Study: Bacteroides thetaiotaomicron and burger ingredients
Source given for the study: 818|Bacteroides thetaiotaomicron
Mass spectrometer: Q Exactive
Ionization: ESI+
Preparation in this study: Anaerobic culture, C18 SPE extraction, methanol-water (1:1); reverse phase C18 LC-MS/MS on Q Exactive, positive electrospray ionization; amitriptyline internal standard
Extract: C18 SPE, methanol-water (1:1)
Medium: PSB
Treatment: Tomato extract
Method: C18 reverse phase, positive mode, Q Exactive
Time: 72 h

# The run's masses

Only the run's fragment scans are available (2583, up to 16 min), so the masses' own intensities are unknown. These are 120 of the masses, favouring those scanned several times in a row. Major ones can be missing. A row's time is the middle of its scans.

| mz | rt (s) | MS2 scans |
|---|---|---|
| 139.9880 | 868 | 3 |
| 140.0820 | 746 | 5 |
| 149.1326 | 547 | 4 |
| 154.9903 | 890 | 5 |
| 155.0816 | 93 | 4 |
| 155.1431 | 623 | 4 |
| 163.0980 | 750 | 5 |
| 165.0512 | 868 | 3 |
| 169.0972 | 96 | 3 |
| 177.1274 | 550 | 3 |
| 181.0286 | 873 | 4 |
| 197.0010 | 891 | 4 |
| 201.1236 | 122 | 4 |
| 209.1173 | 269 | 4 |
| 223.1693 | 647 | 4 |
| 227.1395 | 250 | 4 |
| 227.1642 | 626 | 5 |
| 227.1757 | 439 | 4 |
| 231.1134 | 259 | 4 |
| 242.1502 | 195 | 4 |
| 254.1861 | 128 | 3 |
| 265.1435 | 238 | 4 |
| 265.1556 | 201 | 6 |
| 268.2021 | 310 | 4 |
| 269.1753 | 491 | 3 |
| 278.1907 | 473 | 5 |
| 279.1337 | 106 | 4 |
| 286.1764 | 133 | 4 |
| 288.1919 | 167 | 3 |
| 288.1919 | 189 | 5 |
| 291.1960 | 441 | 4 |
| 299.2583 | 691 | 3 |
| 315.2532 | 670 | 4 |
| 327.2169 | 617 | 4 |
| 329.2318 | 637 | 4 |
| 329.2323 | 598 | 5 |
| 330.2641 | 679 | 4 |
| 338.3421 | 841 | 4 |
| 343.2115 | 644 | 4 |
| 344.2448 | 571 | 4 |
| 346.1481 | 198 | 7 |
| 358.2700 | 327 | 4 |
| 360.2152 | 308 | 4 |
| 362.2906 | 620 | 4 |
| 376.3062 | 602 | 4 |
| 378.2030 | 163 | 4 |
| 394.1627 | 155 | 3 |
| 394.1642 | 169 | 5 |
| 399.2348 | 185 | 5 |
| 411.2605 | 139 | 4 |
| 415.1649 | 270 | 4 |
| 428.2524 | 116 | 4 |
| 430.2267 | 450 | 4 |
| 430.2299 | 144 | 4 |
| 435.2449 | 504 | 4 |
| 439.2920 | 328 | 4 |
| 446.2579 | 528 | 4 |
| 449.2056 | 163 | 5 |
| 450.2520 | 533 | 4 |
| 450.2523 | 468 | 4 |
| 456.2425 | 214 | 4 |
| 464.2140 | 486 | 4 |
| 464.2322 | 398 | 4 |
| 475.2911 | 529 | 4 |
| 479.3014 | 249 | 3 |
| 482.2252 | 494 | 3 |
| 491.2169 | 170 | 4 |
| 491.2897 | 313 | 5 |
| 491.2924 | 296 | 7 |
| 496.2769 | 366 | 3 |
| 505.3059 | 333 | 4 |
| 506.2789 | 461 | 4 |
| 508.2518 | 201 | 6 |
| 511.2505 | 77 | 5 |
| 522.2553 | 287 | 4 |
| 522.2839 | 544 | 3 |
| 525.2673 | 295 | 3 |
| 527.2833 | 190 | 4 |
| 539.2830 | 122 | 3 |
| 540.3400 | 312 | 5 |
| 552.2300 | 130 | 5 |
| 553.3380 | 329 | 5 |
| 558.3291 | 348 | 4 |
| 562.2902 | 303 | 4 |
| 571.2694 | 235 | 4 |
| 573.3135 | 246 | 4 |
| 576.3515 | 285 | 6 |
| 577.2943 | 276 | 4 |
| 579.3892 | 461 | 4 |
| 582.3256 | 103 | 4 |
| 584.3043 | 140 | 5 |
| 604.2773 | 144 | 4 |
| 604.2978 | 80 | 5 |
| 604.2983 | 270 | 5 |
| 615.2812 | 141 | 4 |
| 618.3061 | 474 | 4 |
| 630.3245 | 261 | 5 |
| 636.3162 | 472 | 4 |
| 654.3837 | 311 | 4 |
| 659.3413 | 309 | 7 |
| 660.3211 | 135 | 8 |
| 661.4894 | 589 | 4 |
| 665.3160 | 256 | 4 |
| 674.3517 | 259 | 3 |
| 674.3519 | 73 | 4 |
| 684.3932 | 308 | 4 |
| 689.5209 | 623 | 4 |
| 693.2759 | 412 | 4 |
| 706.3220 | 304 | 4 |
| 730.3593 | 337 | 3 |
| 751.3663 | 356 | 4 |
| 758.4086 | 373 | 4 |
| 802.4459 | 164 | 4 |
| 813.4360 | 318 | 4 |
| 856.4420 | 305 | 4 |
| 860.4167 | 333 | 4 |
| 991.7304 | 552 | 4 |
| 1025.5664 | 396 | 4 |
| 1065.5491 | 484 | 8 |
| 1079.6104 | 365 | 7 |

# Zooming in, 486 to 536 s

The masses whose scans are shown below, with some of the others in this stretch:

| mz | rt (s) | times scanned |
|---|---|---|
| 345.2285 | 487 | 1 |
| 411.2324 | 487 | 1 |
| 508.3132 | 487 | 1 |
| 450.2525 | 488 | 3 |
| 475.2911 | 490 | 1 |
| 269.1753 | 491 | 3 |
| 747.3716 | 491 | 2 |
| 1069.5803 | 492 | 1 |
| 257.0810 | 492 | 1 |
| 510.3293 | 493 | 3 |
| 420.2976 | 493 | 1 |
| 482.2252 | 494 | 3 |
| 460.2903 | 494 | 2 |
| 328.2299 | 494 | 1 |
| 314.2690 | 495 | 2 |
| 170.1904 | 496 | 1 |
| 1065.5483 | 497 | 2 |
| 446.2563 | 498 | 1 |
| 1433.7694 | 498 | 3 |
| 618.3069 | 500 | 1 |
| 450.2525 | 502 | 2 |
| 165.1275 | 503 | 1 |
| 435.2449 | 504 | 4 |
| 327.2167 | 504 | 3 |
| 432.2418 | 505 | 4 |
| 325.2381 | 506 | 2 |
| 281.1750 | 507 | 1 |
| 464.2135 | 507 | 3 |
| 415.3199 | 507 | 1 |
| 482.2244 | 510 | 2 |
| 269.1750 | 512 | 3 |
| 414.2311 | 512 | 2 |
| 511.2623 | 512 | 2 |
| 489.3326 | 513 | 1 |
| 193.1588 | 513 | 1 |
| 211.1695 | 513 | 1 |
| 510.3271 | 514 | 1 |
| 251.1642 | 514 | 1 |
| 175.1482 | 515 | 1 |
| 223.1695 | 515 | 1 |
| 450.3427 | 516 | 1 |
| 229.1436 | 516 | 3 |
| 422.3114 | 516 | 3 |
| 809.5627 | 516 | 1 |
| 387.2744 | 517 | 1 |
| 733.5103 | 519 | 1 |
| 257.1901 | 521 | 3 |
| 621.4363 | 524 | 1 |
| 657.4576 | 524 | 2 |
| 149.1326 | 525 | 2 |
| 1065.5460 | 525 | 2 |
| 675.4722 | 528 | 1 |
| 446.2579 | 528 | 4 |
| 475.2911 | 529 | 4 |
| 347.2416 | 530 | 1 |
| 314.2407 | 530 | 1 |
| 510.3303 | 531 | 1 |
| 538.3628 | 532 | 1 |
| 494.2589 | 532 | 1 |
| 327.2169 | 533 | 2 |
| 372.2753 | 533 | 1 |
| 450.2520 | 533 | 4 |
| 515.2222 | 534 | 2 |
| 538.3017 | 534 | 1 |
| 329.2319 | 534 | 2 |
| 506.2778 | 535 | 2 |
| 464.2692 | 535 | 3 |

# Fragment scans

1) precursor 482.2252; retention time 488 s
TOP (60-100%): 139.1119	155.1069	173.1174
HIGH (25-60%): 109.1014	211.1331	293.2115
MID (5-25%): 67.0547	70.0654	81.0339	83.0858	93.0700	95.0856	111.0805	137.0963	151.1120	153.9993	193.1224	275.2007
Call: Tentative formulas, best first: C20H36NO12+, score 0.25. Small ions: 173.1174 C9H17O3+, 155.1069 C9H15O2+, 151.1120 C10H15O+, 139.1119 C9H15O+, 137.0963 C9H13O+, 111.0805 C7H11O+, 109.1014 C8H13+, 95.0856 C7H11+, 93.0700 C7H9+, 83.0858 C6H11+, 81.0339 C5H5O+, 70.0654 C4H8N+, 67.0547 C5H7+.

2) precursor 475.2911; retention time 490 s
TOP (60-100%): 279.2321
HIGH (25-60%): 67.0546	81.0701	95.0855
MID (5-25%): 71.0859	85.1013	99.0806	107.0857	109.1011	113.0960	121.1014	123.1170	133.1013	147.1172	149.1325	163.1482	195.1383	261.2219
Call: Small ions: 163.1482 C12H19+, 149.1325 C11H17+, 147.1172 C11H15+, 133.1013 C10H13+, 123.1170 C9H15+, 121.1014 C9H13+, 113.0960 C7H13O+, 109.1011 C8H13+, 107.0857 C8H11+, 99.0806 C6H11O+, 95.0855 C7H11+, 85.1013 C6H13+, 81.0701 C6H9+, 71.0859 C5H11+, 67.0546 C5H7+.

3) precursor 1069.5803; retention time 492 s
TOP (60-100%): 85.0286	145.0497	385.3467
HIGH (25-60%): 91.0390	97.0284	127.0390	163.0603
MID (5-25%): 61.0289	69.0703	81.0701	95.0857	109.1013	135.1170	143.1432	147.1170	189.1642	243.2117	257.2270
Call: C51H89O23+; most likely C51H88O23 as [M+H]+. No structure assigned. Class: Steroids and steroid derivatives.
Fragment ions:
- 385.3467 C27H45O+
- 257.2270 C19H29+
- 243.2117 C18H27+
- 189.1642 C14H21+
- 163.0603 C6H11O5+
- 147.1170 C11H15+
- 145.0497 C6H9O4+
- 143.1432 C9H19O+
- 135.1170 C10H15+
- 127.0390 C6H7O3+
- 109.1013 C8H13+
- 97.0284 C5H5O2+
- 95.0857 C7H11+
- 91.0390 C3H7O3+
- 85.0286 C4H5O2+
- 81.0701 C6H9+
- 69.0703 C5H9+
- 61.0289 C2H5O2+

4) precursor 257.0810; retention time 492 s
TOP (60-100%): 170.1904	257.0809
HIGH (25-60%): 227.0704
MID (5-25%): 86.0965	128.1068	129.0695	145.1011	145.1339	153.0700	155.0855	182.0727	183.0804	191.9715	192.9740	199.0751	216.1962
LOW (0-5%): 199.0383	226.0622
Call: Precursor loses CH2O to 227.0704, C2H2O3 to 183.0804. Small ions: 155.0855 C12H11+, 129.0695 C10H9+, 128.1068 C7H14NO+, 86.0965 C5H12N+.

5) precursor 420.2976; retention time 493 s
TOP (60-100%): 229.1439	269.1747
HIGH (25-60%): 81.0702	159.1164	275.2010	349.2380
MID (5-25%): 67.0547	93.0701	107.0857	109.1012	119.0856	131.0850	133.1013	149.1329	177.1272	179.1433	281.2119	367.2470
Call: C21H42NO7+; most likely C21H38O7 as [M+NH4]+. No structure assigned.
Fragment ions:
- 367.2470 C21H35O5+ (loss of 2 H2O + NH3)
- 349.2380 C21H33O4+
- 275.2010 C18H27O2+
- 229.1439 C12H21O4+
- 179.1433 C12H19O+
- 177.1272 C12H17O+
- 159.1164 C12H15+
- 149.1329 C11H17+
- 133.1013 C10H13+
- 131.0850 C10H11+
- 119.0856 C9H11+
- 109.1012 C8H13+
- 107.0857 C8H11+
- 93.0701 C7H9+
- 81.0702 C6H9+
- 67.0547 C5H7+

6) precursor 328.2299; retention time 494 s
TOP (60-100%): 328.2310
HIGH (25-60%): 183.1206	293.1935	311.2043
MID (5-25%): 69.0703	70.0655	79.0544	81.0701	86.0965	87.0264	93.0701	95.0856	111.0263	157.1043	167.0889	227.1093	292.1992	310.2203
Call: Ion formula probably C18H34NO2S+.
Fragment ions:
- 328.2310 precursor
- 311.2043 C18H31O2S+ (loss of NH3)
- 310.2203 C18H32NOS+ (loss of H2O)
- 293.1935 C18H29OS+ (loss of H2O + NH3)
- 227.1093 C12H19O2S+
- 183.1206 C11H19S+
- 167.0889 C10H15S+
- 157.1043 C9H17S+
- 111.0263 C6H7S+
- 95.0856 C7H11+
- 93.0701 C7H9+
- 87.0264 C4H7S+
- 86.0965 C5H12N+
- 81.0701 C6H9+
- 79.0544 C6H7+
- 70.0655 C4H8N+
- 69.0703 C5H9+

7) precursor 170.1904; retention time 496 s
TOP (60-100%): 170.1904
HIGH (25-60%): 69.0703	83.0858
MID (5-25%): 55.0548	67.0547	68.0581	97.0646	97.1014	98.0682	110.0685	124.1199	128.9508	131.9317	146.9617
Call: Ion formula probably C11H24N+. This spectrum alone may not be enough to confirm it.
Fragment ions:
- 170.1904 precursor
- 97.1014 C7H13+ (loss of C4H11N)
- 83.0858 C6H11+ (loss of C5H13N)
- 69.0703 C5H9+
- 67.0547 C5H7+
- 55.0548 C4H7+

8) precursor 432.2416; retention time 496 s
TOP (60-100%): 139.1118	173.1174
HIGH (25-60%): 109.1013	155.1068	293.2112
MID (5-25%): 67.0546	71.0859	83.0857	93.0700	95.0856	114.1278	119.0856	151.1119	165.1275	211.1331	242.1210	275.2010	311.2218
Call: Ion formula probably C21H38NO6S+. Another ion of the same compound would help confirm this.
Fragment ions:
- 311.2218 C18H31O4+
- 293.2112 C18H29O3+
- 275.2010 C18H27O2+
- 242.1210 C12H20NO2S+
- 211.1331 C12H19O3+
- 173.1174 C9H17O3+
- 165.1275 C11H17O+
- 155.1068 C9H15O2+
- 151.1119 C10H15O+
- 139.1118 C9H15O+
- 119.0856 C9H11+
- 114.1278 C7H16N+
- 109.1013 C8H13+
- 95.0856 C7H11+
- 93.0700 C7H9+
- 83.0857 C6H11+
- 71.0859 C5H11+
- 67.0546 C5H7+

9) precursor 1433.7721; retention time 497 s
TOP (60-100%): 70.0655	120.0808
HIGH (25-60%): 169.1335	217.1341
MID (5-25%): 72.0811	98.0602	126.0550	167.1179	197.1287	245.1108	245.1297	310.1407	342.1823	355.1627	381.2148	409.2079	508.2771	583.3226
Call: Small ions: 169.1335 C9H17N2O+, 167.1179 C9H15N2O+, 126.0550 C6H8NO2+, 120.0808 C8H10N+, 98.0602 C5H8NO+, 72.0811 C4H10N+, 70.0655 C4H8N+. Commonly read as 120.0808 (phenylalanine immonium), 70.0655 (proline immonium), though other structures fit.

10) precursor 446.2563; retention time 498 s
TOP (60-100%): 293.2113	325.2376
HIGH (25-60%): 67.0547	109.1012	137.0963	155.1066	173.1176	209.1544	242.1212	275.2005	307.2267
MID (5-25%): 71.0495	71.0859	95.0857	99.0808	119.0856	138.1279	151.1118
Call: Tentative formulas, best first: C22H40NO6S+, score 0.46. Small ions: 173.1176 C9H17O3+, 155.1066 C9H15O2+, 151.1118 C10H15O+, 138.1279 C9H16N+, 137.0963 C9H13O+, 119.0856 C9H11+, 109.1012 C8H13+, 99.0808 C6H11O+, 95.0857 C7H11+, 71.0859 C5H11+, 71.0495 C4H7O+, 67.0547 C5H7+.

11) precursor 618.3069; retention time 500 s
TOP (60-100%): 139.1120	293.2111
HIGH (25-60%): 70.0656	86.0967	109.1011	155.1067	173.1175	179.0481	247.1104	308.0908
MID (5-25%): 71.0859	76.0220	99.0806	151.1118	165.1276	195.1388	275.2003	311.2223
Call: Ion formula probably C28H48N3O10S+. Class: Carboxylic acids and derivatives. This scan alone may not settle the call.
Fragment ions:
- 311.2223 C18H31O4+
- 293.2111 C18H29O3+
- 275.2003 C18H27O2+
- 195.1388 C12H19O2+
- 179.0481 C5H11N2O3S+
- 173.1175 C9H17O3+
- 165.1276 C11H17O+
- 155.1067 C9H15O2+
- 151.1118 C10H15O+
- 139.1120 C9H15O+
- 109.1011 C8H13+
- 99.0806 C6H11O+
- 86.0967 C5H12N+
- 76.0220 C2H6NS+
- 71.0859 C5H11+
- 70.0656 C4H8N+

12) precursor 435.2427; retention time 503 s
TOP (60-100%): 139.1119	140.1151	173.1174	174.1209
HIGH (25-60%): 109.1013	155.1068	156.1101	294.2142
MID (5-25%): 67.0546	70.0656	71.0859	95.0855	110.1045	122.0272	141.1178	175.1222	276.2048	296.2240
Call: Small ions: 173.1174 C9H17O3+, 155.1068 C9H15O2+, 139.1119 C9H15O+, 109.1013 C8H13+, 95.0855 C7H11+, 71.0859 C5H11+, 70.0656 C4H8N+, 67.0546 C5H7+.

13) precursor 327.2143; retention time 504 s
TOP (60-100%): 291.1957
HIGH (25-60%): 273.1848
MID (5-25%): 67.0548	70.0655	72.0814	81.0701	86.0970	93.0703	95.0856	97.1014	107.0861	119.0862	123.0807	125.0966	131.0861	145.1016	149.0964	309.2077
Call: Small ions: 145.1016 C11H13+, 131.0861 C10H11+, 125.0966 C8H13O+, 123.0807 C8H11O+, 119.0862 C9H11+, 107.0861 C8H11+, 97.1014 C7H13+, 95.0856 C7H11+, 93.0703 C7H9+, 86.0970 C5H12N+, 81.0701 C6H9+, 72.0814 C4H10N+, 70.0655 C4H8N+, 67.0548 C5H7+. Commonly read as 70.0655 (proline immonium), though other structures fit.

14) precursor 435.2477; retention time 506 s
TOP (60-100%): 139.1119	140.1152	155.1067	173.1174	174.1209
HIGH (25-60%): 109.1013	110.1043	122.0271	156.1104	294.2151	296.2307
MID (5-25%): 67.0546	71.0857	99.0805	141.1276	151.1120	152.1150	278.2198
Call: Small ions: 173.1174 C9H17O3+, 155.1067 C9H15O2+, 151.1120 C10H15O+, 141.1276 C9H17O+, 139.1119 C9H15O+, 109.1013 C8H13+, 99.0805 C6H11O+, 71.0857 C5H11+, 67.0546 C5H7+.

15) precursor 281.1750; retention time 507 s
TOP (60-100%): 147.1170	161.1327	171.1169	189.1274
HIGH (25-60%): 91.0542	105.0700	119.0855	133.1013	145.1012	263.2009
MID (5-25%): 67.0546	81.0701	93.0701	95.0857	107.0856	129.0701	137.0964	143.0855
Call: The ion is C16H25O4+.
Fragment ions:
- 189.1274 C13H17O+ (loss of C3H8O3)
- 171.1169 C13H15+
- 161.1327 C12H17+
- 147.1170 C11H15+
- 145.1012 C11H13+
- 143.0855 C11H11+
- 137.0964 C9H13O+
- 133.1013 C10H13+
- 129.0701 C10H9+
- 119.0855 C9H11+
- 107.0856 C8H11+
- 105.0700 C8H9+
- 95.0857 C7H11+
- 93.0701 C7H9+
- 91.0542 C7H7+
- 81.0701 C6H9+
- 67.0546 C5H7+
Ranked candidates for C16H24O4 [M+H]+:
- 7% CC1CCCC=CC2CC(O)CC2C(O)C=CC(=O)O1
- 93% none of these

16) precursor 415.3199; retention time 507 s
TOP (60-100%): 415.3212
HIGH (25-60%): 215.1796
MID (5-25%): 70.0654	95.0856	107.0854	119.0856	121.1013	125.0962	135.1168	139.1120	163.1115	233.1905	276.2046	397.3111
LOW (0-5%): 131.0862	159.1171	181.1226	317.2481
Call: Small ions: 159.1171 C12H15+, 139.1120 C9H15O+, 135.1168 C10H15+, 131.0862 C10H11+, 125.0962 C8H13O+, 121.1013 C9H13+, 119.0856 C9H11+, 107.0854 C8H11+, 95.0856 C7H11+, 70.0654 C4H8N+. Commonly read as 70.0654 (proline immonium), though other structures fit.

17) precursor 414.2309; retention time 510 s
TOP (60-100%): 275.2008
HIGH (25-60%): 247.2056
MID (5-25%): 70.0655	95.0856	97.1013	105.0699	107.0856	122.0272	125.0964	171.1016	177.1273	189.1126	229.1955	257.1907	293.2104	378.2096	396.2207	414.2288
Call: C21H36NO5S+; most likely C21H35NO5S as [M+H]+. No structure assigned.
Fragment ions:
- 414.2288 precursor
- 396.2207 C21H34NO4S+ (loss of H2O)
- 378.2096 C21H32NO3S+ (loss of 2 H2O)
- 293.2104 C18H29O3+
- 275.2008 C18H27O2+
- 257.1907 C18H25O+
- 247.2056 C17H27O+
- 229.1955 C17H25+
- 189.1126 C9H17O4+
- 177.1273 C12H17O+
- 171.1016 C9H15O3+
- 125.0964 C8H13O+
- 122.0272 C3H8NO2S+
- 107.0856 C8H11+
- 105.0699 C8H9+
- 97.1013 C7H13+
- 95.0856 C7H11+
- 70.0655 C4H8N+

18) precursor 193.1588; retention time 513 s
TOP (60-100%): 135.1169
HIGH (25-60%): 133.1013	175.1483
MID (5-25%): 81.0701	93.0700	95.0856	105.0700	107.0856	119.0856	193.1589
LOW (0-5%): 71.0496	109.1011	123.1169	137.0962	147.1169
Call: C13H21O+; most likely C13H20O as [M+H]+. No structure assigned.
Fragment ions:
- 193.1589 precursor
- 175.1483 C13H19+ (loss of H2O)
- 147.1169 C11H15+ (loss of C2H6O)
- 135.1169 C10H15+ (loss of C3H6O)
- 133.1013 C10H13+ (loss of C3H8O)
- 123.1169 C9H15+ (loss of C4H6O)
- 119.0856 C9H11+ (loss of C4H10O)
- 107.0856 C8H11+ (loss of C5H10O)
- 105.0700 C8H9+ (loss of C5H12O)
- 95.0856 C7H11+ (loss of C6H10O)
- 93.0700 C7H9+
- 81.0701 C6H9+
Ranked candidates for C13H20O [M+H]+:
- 10% Ionone, CC(=O)C=CC1C(C)=CCCC1(C)C
- 5% 1-(3-methyl-6-prop-1-en-2-ylcyclohex-2-en-1-yl)propan-2-one, C=C(C)C1CCC(C)=CC1CC(C)=O
- 4% pseudoionone, CC(=O)C=CC=C(C)CCC=C(C)C
- 81% none of these

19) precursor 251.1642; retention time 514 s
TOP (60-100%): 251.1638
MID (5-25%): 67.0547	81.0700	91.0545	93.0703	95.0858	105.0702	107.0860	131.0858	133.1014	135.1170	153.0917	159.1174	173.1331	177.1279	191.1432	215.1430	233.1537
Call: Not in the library, but it fragments like 7alpha-Hydroxydehydrocostus lactone (C=C1CCC2(O)C(=C)C(=O)OC2C2C(=C)CCC12) offset by +4.0313 = +H4. 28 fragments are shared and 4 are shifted. That gives C15H22O3 ([M+H]+). The scaffold is a hypothesis.
Fragment ions:
- 251.1638 precursor
- 233.1537 C15H21O2+ (loss of H2O)
- 215.1430 C15H19O+ (loss of 2 H2O)
- 191.1432 C13H19O+ (loss of C2H4O2)
- 177.1279 C12H17O+ (loss of C3H6O2)
- 173.1331 C13H17+ (loss of C2H6O3)
- 159.1174 C12H15+ (loss of C3H8O3)
- 135.1170 C10H15+
- 133.1014 C10H13+
- 131.0858 C10H11+
- 107.0860 C8H11+
- 105.0702 C8H9+
- 95.0858 C7H11+
- 93.0703 C7H9+
- 91.0545 C7H7+
- 81.0700 C6H9+
- 67.0547 C5H7+

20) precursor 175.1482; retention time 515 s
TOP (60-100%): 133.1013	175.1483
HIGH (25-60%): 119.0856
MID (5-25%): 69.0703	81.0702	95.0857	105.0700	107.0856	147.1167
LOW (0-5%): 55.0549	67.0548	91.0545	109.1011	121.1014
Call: Appears at about the same time as scan 18, and the two masses fit one molecule, C13H20O, as [M+H]+ there and [M+H-H2O]+ here. The ion is then C13H19+.
Fragment ions:
- 175.1483 precursor
- 147.1167 C11H15+ (loss of C2H4)
- 133.1013 C10H13+ (loss of C3H6)
- 119.0856 C9H11+ (loss of C4H8)
- 107.0856 C8H11+ (loss of C5H8)
- 105.0700 C8H9+ (loss of C5H10)
- 95.0857 C7H11+ (loss of C6H8)
- 91.0545 C7H7+ (loss of C6H12)
- 81.0702 C6H9+ (loss of C7H10)
- 69.0703 C5H9+

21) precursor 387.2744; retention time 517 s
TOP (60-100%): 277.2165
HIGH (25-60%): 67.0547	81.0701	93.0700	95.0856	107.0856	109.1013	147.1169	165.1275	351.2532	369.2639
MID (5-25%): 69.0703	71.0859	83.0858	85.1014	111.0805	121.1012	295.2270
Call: C21H39O6+; most likely C21H38O6 as [M+H]+. No structure assigned.
Fragment ions:
- 369.2639 C21H37O5+ (loss of H2O)
- 351.2532 C21H35O4+ (loss of 2 H2O)
- 295.2270 C18H31O3+ (loss of C3H8O3)
- 277.2165 C18H29O2+
- 165.1275 C11H17O+
- 147.1169 C11H15+
- 121.1012 C9H13+
- 111.0805 C7H11O+
- 109.1013 C8H13+
- 107.0856 C8H11+
- 95.0856 C7H11+
- 93.0700 C7H9+
- 85.1014 C6H13+
- 83.0858 C6H11+
- 81.0701 C6H9+
- 71.0859 C5H11+
- 69.0703 C5H9+
- 67.0547 C5H7+

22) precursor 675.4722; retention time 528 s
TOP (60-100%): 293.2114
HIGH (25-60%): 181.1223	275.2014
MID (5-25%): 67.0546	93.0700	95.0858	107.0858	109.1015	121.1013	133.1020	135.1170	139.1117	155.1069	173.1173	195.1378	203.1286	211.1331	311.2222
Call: Small ions: 173.1173 C9H17O3+, 155.1069 C9H15O2+, 139.1117 C9H15O+, 135.1170 C10H15+, 121.1013 C9H13+, 109.1015 C8H13+, 107.0858 C8H11+, 95.0858 C7H11+, 93.0700 C7H9+, 67.0546 C5H7+.

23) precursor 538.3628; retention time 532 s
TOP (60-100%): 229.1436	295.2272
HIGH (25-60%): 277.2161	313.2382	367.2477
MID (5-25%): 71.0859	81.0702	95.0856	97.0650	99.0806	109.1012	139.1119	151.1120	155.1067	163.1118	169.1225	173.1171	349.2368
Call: Small ions: 169.1225 C10H17O2+, 163.1118 C11H15O+, 155.1067 C9H15O2+, 151.1120 C10H15O+, 139.1119 C9H15O+, 109.1012 C8H13+, 99.0806 C6H11O+, 97.0650 C6H9O+, 95.0856 C7H11+, 81.0702 C6H9+, 71.0859 C5H11+.

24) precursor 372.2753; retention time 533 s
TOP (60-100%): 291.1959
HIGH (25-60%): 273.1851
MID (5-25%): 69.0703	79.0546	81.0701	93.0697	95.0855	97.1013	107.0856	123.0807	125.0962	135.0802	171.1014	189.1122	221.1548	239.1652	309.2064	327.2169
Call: The ion is C20H38NO5+. Another ion of the same compound would help confirm this.
Fragment ions:
- 327.2169 C18H31O5+ (loss of C2H7N)
- 309.2064 C18H29O4+
- 291.1959 C18H27O3+
- 273.1851 C18H25O2+
- 239.1652 C14H23O3+
- 189.1122 C9H17O4+
- 171.1014 C9H15O3+
- 135.0802 C9H11O+
- 125.0962 C8H13O+
- 123.0807 C8H11O+
- 107.0856 C8H11+
- 97.1013 C7H13+
- 95.0855 C7H11+
- 93.0697 C7H9+
- 81.0701 C6H9+
- 79.0546 C6H7+
- 69.0703 C5H9+

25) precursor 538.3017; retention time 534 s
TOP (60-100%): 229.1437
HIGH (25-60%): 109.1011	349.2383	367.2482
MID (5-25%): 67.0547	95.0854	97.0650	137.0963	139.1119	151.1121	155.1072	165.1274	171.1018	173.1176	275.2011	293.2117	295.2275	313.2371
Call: Tentative formulas, best first: C28H44NO9+, score 0.86. Under C28H44NO9+: peaks explained: 367.2482 C21H35O5+, 349.2383 C21H33O4+, 313.2371 C18H33O4+, 295.2275 C18H31O3+, 293.2117 C18H29O3+, 275.2011 C18H27O2+, 229.1437 C12H21O4+, 173.1176 C9H17O3+, 171.1018 C9H15O3+, 165.1274 C11H17O+, 155.1072 C9H15O2+, 151.1121 C10H15O+, 139.1119 C9H15O+, 137.0963 C9H13O+, 109.1011 C8H13+, 97.0650 C6H9O+, 95.0854 C7H11+, 67.0547 C5H7+.

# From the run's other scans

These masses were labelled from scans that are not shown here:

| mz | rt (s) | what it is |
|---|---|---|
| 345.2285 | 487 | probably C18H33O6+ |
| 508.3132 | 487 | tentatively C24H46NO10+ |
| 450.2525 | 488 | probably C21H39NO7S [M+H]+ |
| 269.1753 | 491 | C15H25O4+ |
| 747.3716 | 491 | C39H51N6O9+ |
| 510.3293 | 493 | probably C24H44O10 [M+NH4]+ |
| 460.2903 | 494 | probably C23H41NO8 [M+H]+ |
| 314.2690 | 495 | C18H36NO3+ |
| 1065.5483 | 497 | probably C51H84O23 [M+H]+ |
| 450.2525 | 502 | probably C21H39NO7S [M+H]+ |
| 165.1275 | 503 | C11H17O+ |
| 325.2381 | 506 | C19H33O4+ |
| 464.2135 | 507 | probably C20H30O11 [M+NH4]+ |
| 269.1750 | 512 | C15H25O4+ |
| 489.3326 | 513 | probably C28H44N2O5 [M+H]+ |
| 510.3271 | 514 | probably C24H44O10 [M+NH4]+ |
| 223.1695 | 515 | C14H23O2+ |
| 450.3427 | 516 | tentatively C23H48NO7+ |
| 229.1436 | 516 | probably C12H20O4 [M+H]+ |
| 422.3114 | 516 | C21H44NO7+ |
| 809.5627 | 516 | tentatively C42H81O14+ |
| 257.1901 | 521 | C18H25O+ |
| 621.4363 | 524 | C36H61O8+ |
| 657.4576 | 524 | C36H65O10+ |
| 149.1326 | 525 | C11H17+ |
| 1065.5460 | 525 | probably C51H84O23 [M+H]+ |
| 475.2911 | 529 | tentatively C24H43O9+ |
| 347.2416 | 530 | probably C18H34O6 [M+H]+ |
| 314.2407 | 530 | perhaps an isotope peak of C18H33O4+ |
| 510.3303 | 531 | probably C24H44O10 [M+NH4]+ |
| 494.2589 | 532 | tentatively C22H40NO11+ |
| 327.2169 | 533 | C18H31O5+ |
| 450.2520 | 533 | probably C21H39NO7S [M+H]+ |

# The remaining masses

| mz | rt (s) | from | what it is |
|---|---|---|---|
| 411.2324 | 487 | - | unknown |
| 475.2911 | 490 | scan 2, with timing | probably [M+H-H2O]+ of the molecule that gives 510.3293 (C24H44O10) |
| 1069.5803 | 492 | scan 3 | probably C51H88O23 [M+H]+ |
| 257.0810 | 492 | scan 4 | unknown |
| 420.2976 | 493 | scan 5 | probably C21H38O7 [M+NH4]+ |
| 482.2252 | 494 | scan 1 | unknown |
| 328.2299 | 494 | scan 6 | tentatively C18H34NO2S+ |
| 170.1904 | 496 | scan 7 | tentatively C11H24N+ |
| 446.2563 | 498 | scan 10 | unknown |
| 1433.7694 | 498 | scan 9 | unknown |
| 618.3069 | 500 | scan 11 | tentatively C28H48N3O10S+ |
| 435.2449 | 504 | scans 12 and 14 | unknown |
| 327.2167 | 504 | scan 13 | unknown |
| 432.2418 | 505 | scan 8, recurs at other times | tentatively C21H38NO6S+ (perhaps background, or a peak's tail) |
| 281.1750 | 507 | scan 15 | C16H25O4+ |
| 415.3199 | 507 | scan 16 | unknown |
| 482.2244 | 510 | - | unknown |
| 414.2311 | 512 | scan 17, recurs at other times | probably C21H35NO5S [M+H]+ (perhaps background, or a peak's tail) |
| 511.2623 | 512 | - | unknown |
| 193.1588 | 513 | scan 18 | probably C13H20O [M+H]+ |
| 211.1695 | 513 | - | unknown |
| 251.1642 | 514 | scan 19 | probably C15H22O3 [M+H]+ |
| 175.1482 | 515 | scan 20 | C13H19+ |
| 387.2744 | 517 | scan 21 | probably C21H38O6 [M+H]+ |
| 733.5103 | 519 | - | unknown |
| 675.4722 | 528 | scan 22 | unknown |
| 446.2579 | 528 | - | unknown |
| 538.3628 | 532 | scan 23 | unknown |
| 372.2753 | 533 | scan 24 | probably C20H38NO5+ |
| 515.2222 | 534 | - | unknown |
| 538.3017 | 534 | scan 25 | unknown |
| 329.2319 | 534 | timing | probably [M+H-H2O]+ of the molecule that gives 347.2416 (C18H34O6) |
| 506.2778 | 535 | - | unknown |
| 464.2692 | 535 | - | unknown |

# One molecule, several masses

- At 493 s, 2 masses probably come from one molecule, C24H44O10: 510.3293 [M+NH4]+ and 475.2911 [M+H-H2O]+.
- At 530 s, 2 masses probably come from one molecule, C18H34O6: 347.2416 [M+H]+ and 329.2319 [M+H-H2O]+.